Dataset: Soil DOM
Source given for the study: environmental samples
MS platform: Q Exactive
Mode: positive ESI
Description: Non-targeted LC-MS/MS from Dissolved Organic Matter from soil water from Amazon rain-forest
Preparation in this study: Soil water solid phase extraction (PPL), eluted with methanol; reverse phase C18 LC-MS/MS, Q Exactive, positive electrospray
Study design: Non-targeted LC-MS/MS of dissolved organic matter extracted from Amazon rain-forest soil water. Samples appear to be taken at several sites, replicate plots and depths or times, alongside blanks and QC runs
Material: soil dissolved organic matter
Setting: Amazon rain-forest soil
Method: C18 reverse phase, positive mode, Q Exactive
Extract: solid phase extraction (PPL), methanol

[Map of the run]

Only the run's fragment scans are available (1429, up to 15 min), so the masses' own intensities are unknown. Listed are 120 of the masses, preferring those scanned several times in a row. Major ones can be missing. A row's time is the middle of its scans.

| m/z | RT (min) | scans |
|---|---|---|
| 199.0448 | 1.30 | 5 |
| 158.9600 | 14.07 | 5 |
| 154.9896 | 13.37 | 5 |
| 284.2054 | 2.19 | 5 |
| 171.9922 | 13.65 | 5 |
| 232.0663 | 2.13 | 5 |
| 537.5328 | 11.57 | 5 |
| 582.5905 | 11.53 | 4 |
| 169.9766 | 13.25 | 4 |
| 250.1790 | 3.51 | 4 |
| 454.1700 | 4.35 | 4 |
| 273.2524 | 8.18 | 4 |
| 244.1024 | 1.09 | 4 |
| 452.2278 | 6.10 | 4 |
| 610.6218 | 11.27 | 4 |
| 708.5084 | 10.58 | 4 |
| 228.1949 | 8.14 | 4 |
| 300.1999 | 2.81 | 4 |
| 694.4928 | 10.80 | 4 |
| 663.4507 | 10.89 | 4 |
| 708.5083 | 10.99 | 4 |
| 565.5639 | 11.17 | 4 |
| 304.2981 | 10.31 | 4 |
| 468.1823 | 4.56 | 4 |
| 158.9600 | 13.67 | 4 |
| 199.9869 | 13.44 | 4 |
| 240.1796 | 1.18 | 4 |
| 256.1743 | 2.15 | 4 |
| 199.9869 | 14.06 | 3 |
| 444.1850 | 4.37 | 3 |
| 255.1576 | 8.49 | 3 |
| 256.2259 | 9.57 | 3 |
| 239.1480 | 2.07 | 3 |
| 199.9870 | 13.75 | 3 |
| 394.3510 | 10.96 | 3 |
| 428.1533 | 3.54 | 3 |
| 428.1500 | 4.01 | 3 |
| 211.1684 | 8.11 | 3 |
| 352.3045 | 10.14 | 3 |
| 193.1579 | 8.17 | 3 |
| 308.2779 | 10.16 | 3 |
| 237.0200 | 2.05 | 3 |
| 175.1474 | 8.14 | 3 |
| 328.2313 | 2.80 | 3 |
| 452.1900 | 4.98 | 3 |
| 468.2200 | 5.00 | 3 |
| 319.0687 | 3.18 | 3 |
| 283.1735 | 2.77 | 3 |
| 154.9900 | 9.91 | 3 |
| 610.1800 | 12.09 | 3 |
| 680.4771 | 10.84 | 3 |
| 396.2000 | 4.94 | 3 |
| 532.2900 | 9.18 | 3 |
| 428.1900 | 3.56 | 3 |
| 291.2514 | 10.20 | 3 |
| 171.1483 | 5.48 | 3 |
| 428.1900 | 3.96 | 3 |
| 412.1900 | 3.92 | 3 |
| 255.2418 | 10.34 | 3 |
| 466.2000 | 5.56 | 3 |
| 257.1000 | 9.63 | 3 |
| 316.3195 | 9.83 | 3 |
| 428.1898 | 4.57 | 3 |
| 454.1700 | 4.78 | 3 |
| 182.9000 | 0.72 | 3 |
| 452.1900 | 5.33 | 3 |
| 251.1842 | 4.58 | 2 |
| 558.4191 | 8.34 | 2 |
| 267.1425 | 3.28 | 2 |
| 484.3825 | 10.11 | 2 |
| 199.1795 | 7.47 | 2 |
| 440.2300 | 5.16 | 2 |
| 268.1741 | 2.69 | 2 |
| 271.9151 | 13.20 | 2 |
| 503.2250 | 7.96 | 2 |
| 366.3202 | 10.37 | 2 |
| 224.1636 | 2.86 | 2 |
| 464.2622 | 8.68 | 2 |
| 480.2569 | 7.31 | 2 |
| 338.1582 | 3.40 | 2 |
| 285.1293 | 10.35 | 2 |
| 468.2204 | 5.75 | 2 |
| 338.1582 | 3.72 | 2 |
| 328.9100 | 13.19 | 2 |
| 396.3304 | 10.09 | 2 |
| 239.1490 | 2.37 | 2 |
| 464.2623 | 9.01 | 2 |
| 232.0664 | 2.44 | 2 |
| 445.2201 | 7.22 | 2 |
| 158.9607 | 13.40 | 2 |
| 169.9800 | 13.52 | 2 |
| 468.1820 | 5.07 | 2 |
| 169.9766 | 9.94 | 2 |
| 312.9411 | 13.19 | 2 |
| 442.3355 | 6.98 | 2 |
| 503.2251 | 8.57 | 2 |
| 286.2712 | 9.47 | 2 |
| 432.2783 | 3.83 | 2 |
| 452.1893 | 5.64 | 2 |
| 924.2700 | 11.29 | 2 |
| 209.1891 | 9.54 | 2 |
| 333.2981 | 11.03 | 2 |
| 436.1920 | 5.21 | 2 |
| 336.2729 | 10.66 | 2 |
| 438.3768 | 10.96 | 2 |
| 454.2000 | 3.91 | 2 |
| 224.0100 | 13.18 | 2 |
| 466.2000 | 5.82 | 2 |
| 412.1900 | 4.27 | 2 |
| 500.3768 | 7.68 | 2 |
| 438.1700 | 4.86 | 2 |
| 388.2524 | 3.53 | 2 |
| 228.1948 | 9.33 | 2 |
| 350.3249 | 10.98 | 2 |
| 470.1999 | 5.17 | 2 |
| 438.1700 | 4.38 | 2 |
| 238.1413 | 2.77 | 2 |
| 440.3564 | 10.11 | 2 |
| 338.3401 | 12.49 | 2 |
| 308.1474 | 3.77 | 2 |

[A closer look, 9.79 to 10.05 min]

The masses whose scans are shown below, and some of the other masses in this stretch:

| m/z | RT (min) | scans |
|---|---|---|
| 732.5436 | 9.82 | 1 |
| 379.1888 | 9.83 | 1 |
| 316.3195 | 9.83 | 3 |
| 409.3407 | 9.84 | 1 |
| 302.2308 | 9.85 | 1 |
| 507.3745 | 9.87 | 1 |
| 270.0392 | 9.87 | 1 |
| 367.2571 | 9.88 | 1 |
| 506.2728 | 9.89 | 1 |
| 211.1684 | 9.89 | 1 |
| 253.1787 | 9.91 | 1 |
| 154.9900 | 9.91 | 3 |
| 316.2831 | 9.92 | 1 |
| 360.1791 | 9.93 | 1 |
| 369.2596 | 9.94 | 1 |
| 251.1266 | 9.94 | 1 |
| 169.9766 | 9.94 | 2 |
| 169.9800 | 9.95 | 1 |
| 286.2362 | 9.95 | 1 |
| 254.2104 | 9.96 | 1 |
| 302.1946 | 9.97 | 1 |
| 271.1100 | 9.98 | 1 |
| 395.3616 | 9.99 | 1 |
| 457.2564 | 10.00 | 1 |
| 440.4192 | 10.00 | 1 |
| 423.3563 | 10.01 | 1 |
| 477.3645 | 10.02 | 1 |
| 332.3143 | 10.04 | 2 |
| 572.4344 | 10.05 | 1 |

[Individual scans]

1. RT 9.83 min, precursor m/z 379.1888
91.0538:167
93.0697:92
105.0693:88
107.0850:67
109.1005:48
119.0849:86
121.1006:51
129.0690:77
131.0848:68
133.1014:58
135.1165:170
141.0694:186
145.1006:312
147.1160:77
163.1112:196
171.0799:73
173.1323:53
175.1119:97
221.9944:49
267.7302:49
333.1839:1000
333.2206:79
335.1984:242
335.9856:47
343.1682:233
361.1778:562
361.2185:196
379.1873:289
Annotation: Composition C24H27O4+; not identified further.
Peak formulas, by exact mass:
- 91.0538 = C7H7+
- 93.0697 = C7H9+
- 105.0693 = C8H9+
- 107.0850 = C8H11+
- 109.1005 = C8H13+
- 119.0849 = C9H11+
- 121.1006 = C9H13+
- 129.0690 = C10H9+
- 131.0848 = C10H11+
- 133.1014 = C10H13+
- 135.1165 = C10H15+
- 141.0694 = C11H9+
- 145.1006 = C11H13+
- 147.1160 = C11H15+
- 163.1112 = C11H15O+
- 171.0799 = C12H11O+
- 173.1323 = C13H17+
- 175.1119 = C12H15O+
- 333.1839 = C23H25O2+ (CH2O2 lost)
- 335.1984 = C23H27O2+ (CO2 lost)
- 343.1682 = C24H23O2+ (2 H2O lost)
- 361.1778 = C24H25O3+ (H2O lost)
- 379.1873 = C24H27O4+ precursor

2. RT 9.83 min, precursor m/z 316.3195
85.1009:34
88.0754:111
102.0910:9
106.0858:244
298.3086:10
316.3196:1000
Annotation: Composition C19H42NO2+; not identified further.
Peak formulas, by exact mass:
- 85.1009 = C6H13+
- 298.3086 = C19H40NO+ (H2O lost)
- 316.3196 = C19H42NO2+ precursor

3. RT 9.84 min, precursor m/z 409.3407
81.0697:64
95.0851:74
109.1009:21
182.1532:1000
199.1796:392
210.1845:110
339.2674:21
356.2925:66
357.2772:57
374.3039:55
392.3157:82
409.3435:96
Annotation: Composition C24H45N2O3+; not identified further.
Peak formulas, by exact mass:
- 81.0697 = C6H9+
- 95.0851 = C7H11+
- 182.1532 = C11H20NO+
- 199.1796 = C11H23N2O+
- 210.1845 = C13H24NO+ (C11H21NO2 lost)
- 356.2925 = C24H38NO+ (2 H2O + NH3 lost)
- 374.3039 = C24H40NO2+ (H2O + NH3 lost)
- 392.3157 = C24H42NO3+ (NH3 lost)
- 409.3435 = C24H45N2O3+ precursor

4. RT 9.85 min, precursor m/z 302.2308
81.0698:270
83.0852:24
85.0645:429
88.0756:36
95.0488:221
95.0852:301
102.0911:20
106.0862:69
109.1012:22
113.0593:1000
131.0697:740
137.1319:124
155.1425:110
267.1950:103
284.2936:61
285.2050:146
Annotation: Composition C16H32NO4+; not identified further.
Peak formulas, by exact mass:
- 81.0698 = C6H9+
- 85.0645 = C5H9O+
- 95.0488 = C6H7O+
- 95.0852 = C7H11+
- 113.0593 = C6H9O2+ (C10H23NO2 lost)
- 131.0697 = C6H11O3+ (C10H21NO lost)
- 137.1319 = C10H17+ (C6H15NO4 lost)
- 155.1425 = C10H19O+ (C6H13NO3 lost)
- 267.1950 = C16H27O3+ (H2O + NH3 lost)
- 285.2050 = C16H29O4+ (NH3 lost)

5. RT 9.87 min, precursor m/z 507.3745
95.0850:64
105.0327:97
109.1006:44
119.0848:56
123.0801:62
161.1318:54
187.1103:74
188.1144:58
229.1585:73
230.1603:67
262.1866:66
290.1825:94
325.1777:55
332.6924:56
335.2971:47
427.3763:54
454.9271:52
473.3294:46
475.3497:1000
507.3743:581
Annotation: Losses from the precursor: CH4O to 475.3497. Fragments with one fitting formula: 161.1318 C12H17+, 123.0801 C8H11O+, 119.0848 C9H11+, 95.0850 C7H11+.

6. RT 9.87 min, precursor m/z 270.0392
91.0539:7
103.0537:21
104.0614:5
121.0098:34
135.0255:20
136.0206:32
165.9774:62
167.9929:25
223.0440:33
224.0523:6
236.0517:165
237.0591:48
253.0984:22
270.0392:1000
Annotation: Likely formula C15H11NS2 ([M+H]+, ion C15H12NS2+). Class: Benzothiazoles.
Peak formulas, by exact mass:
- 91.0539 = C7H7+ (C8H5NS2 lost)
- 103.0537 = C8H7+ (C7H5NS2 lost)
- 121.0098 = C7H5S+ (C8H7NS lost)
- 135.0255 = C8H7S+ (C7H5NS lost)
- 136.0206 = C7H6NS+ (C8H6S lost)
- 165.9774 = C7H4NS2+ (C8H8 lost)
- 167.9929 = C7H6NS2+ (C8H6 lost)
- 223.0440 = C14H9NS+•
- 236.0517 = C15H10NS+ (H2S lost)
- 237.0591 = C15H11NS+•
- 270.0392 = C15H12NS2+ precursor

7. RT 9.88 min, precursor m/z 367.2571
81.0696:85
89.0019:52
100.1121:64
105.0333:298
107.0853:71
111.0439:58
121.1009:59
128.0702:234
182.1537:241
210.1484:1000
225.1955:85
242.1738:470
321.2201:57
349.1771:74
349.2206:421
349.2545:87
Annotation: Tentative composition C20H35N2O4+.
Peak formulas, by exact mass:
- 81.0696 = C6H9+
- 100.1121 = C6H14N+
- 105.0333 = C7H5O+
- 107.0853 = C8H11+
- 111.0439 = C6H7O2+
- 121.1009 = C9H13+
- 128.0702 = C6H10NO2+
- 182.1537 = C11H20NO+ (C9H15NO3 lost)
- 210.1484 = C12H20NO2+ (C8H15NO2 lost)
- 225.1955 = C13H25N2O+ (C7H10O3 lost)
- 242.1738 = C13H24NO3+ (C7H11NO lost)
Chance of each structure for C20H34N2O4 [M+H]+:
- CCCCCCC1CCC2(NC(=O)NC2=O)C1CCCCCCC(=O)O, p=0.38
- not listed, p=0.62

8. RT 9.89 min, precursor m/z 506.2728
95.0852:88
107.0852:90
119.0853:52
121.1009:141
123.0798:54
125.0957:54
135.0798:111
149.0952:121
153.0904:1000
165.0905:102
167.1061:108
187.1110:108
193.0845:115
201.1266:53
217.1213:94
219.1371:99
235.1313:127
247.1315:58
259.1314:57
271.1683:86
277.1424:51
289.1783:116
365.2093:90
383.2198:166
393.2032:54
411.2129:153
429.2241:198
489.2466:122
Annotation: Tentative composition C27H40NO8+.
Peak formulas, by exact mass:
- 95.0852 = C7H11+
- 107.0852 = C8H11+
- 119.0853 = C9H11+
- 121.1009 = C9H13+
- 123.0798 = C8H11O+
- 125.0957 = C8H13O+
- 135.0798 = C9H11O+
- 149.0952 = C10H13O+
- 153.0904 = C9H13O2+
- 165.0905 = C10H13O2+
- 167.1061 = C10H15O2+
- 187.1110 = C13H15O+
- 193.0845 = C11H13O3+
- 201.1266 = C14H17O+
- 217.1213 = C14H17O2+
- 219.1371 = C14H19O2+
- 235.1313 = C14H19O3+
- 247.1315 = C15H19O3+
- 259.1314 = C16H19O3+
- 271.1683 = C18H23O2+
- 277.1424 = C16H21O4+
- 289.1783 = C18H25O3+
- 365.2093 = C24H29O3+
- 383.2198 = C24H31O4+ (C3H9NO4 lost)
- 393.2032 = C25H29O4+
- 429.2241 = C25H33O6+ (C2H7NO2 lost)
- 489.2466 = C27H37O8+ (NH3 lost)

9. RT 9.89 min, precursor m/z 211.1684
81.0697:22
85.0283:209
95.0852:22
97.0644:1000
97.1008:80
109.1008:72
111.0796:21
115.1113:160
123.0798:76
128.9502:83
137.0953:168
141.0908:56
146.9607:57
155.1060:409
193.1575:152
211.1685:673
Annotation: Composition C13H23O2+; not identified further.
Peak formulas, by exact mass:
- 85.0283 = C4H5O2+ (C9H18 lost)
- 97.0644 = C6H9O+ (C7H14O lost)
- 97.1008 = C7H13+ (C6H10O2 lost)
- 109.1008 = C8H13+ (C5H10O2 lost)
- 115.1113 = C7H15O+ (C6H8O lost)
- 123.0798 = C8H11O+ (C5H12O lost)
- 137.0953 = C9H13O+ (C4H10O lost)
- 141.0908 = C8H13O2+ (C5H10 lost)
- 155.1060 = C9H15O2+ (C4H8 lost)
- 193.1575 = C13H21O+ (H2O lost)
- 211.1685 = C13H23O2+ precursor

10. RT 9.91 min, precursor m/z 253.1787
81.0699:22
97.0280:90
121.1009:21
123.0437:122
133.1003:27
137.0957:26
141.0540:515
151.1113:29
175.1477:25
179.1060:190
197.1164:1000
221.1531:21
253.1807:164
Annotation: Likely formula C15H24O3 ([M+H]+, ion C15H25O3+).
Peak formulas, by exact mass:
- 97.0280 = C5H5O2+ (C10H20O lost)
- 123.0437 = C7H7O2+ (C8H18O lost)
- 141.0540 = C7H9O3+ (C8H16 lost)
- 179.1060 = C11H15O2+ (C4H10O lost)
- 197.1164 = C11H17O3+ (C4H8 lost)
- 253.1807 = C15H25O3+ precursor
Chance of each structure for C15H24O3 [M+H]+:
- 5,7-ditert-butyl-8-oxabicyclo[3.2.1]octane-3,6-dione, CC(C)(C)C1C(=O)C2(C(C)(C)C)CC(=O)CC1O2, p=0.09
- CC(C)(C)CC(=O)C=CC=CC(=O)OC(C)(C)C (in silico), p=0.04
- not listed, p=0.87

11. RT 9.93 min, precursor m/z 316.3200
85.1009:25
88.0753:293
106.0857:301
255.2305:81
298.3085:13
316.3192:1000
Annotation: Composition C19H42NO2+; not identified further. Class: Fatty Acyls.
Peak formulas, by exact mass:
- 85.1009 = C6H13+
- 298.3085 = C19H40NO+ (H2O lost)
- 316.3192 = C19H42NO2+ precursor

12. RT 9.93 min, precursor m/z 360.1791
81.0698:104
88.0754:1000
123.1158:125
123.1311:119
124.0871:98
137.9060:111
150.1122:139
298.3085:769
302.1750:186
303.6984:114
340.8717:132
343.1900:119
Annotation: Fragments with one fitting formula: 150.1122 C6H16NO3+, 123.1158 C9H15+, 88.0754 C4H10NO+, 81.0698 C6H9+.

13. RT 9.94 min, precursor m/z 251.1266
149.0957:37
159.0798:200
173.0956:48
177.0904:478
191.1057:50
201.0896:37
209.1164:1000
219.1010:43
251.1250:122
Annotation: Composition C14H19O4+; not identified further.
Peak formulas, by exact mass:
- 159.0798 = C11H11O+ (C3H8O3 lost)
- 173.0956 = C12H13O+ (C2H6O3 lost)
- 177.0904 = C11H13O2+ (C3H6O2 lost)
- 191.1057 = C12H15O2+ (C2H4O2 lost)
- 209.1164 = C12H17O3+ (C2H2O lost)
- 219.1010 = C13H15O3+ (CH4O lost)
- 251.1250 = C14H19O4+ precursor

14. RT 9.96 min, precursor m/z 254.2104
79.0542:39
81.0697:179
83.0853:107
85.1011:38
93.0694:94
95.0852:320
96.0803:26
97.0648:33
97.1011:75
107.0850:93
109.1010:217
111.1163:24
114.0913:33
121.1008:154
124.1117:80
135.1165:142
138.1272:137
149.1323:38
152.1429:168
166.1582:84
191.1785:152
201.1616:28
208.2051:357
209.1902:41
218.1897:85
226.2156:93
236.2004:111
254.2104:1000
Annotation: Composition C15H28NO2+; not identified further.
Peak formulas, by exact mass:
- 79.0542 = C6H7+ (C9H21NO2 lost)
- 81.0697 = C6H9+ (C9H19NO2 lost)
- 83.0853 = C6H11+ (C9H17NO2 lost)
- 85.1011 = C6H13+ (C9H15NO2 lost)
- 93.0694 = C7H9+ (C8H19NO2 lost)
- 95.0852 = C7H11+ (C8H17NO2 lost)
- 96.0803 = C6H10N+ (C9H18O2 lost)
- 97.0648 = C6H9O+ (C9H19NO lost)
- 97.1011 = C7H13+ (C8H15NO2 lost)
- 107.0850 = C8H11+ (C7H17NO2 lost)
- 109.1010 = C8H13+ (C7H15NO2 lost)
- 111.1163 = C8H15+ (C7H13NO2 lost)
- 114.0913 = C6H12NO+ (C9H16O lost)
- 121.1008 = C9H13+ (C6H15NO2 lost)
- 124.1117 = C8H14N+ (C7H14O2 lost)
- 135.1165 = C10H15+ (C5H13NO2 lost)
- 138.1272 = C9H16N+ (C6H12O2 lost)
- 149.1323 = C11H17+ (C4H11NO2 lost)
- 152.1429 = C10H18N+ (C5H10O2 lost)
- 166.1582 = C11H20N+ (C4H8O2 lost)
- 191.1785 = C14H23+ (CH5NO2 lost)
- 208.2051 = C14H26N+ (CH2O2 lost)
- 218.1897 = C15H24N+ (2 H2O lost)
- 226.2156 = C14H28NO+ (CO lost)
- 236.2004 = C15H26NO+ (H2O lost)
- 254.2104 = C15H28NO2+ precursor

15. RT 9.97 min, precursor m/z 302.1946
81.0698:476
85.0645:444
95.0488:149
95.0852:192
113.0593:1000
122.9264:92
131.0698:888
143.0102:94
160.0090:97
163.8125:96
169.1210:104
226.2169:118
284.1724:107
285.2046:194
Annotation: Composition C15H28NO5+; not identified further.
Peak formulas, by exact mass:
- 81.0698 = C6H9+
- 85.0645 = C5H9O+
- 95.0488 = C6H7O+
- 95.0852 = C7H11+
- 113.0593 = C6H9O2+ (C9H19NO3 lost)
- 131.0698 = C6H11O3+ (C9H17NO2 lost)
- 169.1210 = C10H17O2+ (C5H11NO3 lost)

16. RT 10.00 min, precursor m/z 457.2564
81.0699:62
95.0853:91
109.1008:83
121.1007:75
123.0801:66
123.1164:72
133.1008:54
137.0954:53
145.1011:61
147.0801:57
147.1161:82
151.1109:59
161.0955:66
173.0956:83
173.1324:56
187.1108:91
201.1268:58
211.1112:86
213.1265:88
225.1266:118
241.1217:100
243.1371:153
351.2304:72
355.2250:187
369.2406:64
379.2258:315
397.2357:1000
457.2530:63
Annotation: Composition C27H37O6+; not identified further.
Peak formulas, by exact mass:
- 81.0699 = C6H9+
- 95.0853 = C7H11+
- 109.1008 = C8H13+
- 121.1007 = C9H13+
- 123.0801 = C8H11O+
- 123.1164 = C9H15+
- 133.1008 = C10H13+
- 137.0954 = C9H13O+
- 145.1011 = C11H13+
- 147.0801 = C10H11O+
- 147.1161 = C11H15+
- 151.1109 = C10H15O+
- 161.0955 = C11H13O+
- 173.0956 = C12H13O+
- 173.1324 = C13H17+
- 187.1108 = C13H15O+
- 201.1268 = C14H17O+
- 211.1112 = C15H15O+
- 213.1265 = C15H17O+
- 225.1266 = C16H17O+
- 241.1217 = C16H17O2+
- 243.1371 = C16H19O2+
- 351.2304 = C24H31O2+ (C3H6O4 lost)
- 355.2250 = C23H31O3+ (C4H6O3 lost)
- 369.2406 = C24H33O3+ (C3H4O3 lost)
- 379.2258 = C25H31O3+ (C2H6O3 lost)
- 397.2357 = C25H33O4+ (C2H4O2 lost)
- 457.2530 = C27H37O6+ precursor

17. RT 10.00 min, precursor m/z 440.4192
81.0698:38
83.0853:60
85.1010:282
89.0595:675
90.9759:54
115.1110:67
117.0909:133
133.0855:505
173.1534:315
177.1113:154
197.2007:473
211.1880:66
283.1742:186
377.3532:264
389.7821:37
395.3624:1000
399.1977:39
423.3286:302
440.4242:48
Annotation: Losses from the precursor: C2H7N to 395.3624. Fragments with one fitting formula: 173.1534 C10H21O2+, 133.0855 C6H13O3+, 117.0909 C6H13O2+, 115.1110 C7H15O+, 89.0595 C4H9O2+, 85.1010 C6H13+, 83.0853 C6H11+. Commonly read as 133.0855 (polyethylene glycol unit), 89.0595 (polyethylene glycol unit), though other structures fit.

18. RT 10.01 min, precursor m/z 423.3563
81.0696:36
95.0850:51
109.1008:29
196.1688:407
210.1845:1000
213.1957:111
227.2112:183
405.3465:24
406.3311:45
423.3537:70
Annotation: Composition C25H47N2O3+; not identified further.
Peak formulas, by exact mass:
- 95.0850 = C7H11+
- 196.1688 = C12H22NO+
- 210.1845 = C13H24NO+
- 213.1957 = C12H25N2O+
- 227.2112 = C13H27N2O+ (C12H20O2 lost)
- 406.3311 = C25H44NO3+ (NH3 lost)
- 423.3537 = C25H47N2O3+ precursor

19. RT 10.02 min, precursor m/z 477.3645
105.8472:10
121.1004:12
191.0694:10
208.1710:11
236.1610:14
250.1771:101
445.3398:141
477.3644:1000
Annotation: Tentative composition C26H50N2NaO4+.
Peak formulas, by exact mass:
- 121.1004 = C9H13+
- 191.0694 = C11H11O3+
- 236.1610 = C12H23NNaO2+
- 250.1771 = C13H25NNaO2+
- 445.3398 = C25H46N2NaO3+ (CH4O lost)
- 477.3644 = C26H50N2NaO4+ precursor

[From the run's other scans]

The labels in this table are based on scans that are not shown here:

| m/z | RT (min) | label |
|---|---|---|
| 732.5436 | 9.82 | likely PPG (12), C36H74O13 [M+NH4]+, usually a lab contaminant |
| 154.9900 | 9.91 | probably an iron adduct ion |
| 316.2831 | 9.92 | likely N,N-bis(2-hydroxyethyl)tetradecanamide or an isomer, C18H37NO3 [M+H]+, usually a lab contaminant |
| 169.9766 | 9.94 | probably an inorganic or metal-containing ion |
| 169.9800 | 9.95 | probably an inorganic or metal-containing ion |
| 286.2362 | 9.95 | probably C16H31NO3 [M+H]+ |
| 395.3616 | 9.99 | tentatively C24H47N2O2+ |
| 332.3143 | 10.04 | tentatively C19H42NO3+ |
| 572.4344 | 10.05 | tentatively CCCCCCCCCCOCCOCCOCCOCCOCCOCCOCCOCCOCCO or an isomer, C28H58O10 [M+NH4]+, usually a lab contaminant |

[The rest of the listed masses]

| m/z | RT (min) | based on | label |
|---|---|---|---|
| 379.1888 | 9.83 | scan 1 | C24H27O4+ |
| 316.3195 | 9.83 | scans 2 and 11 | C19H42NO2+ |
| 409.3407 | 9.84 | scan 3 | C24H45N2O3+ |
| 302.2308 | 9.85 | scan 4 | C16H32NO4+ |
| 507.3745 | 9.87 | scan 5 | unlabelled |
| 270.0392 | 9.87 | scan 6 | probably C15H11NS2 [M+H]+ |
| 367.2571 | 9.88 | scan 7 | tentatively C20H35N2O4+ |
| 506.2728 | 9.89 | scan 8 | tentatively C27H40NO8+ |
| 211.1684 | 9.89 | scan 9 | C13H23O2+ |
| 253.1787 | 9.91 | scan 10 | probably C15H24O3 [M+H]+ |
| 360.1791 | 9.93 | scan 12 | unlabelled |
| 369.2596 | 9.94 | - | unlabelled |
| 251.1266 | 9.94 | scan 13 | C14H19O4+ |
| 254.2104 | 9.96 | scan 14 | C15H28NO2+ |
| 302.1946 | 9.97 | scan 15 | C15H28NO5+ |
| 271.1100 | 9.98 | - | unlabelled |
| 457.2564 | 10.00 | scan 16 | C27H37O6+ |
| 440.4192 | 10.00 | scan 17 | unlabelled |
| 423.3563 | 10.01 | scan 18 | C25H47N2O3+ |
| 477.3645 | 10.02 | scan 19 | tentatively C26H50N2NaO4+ |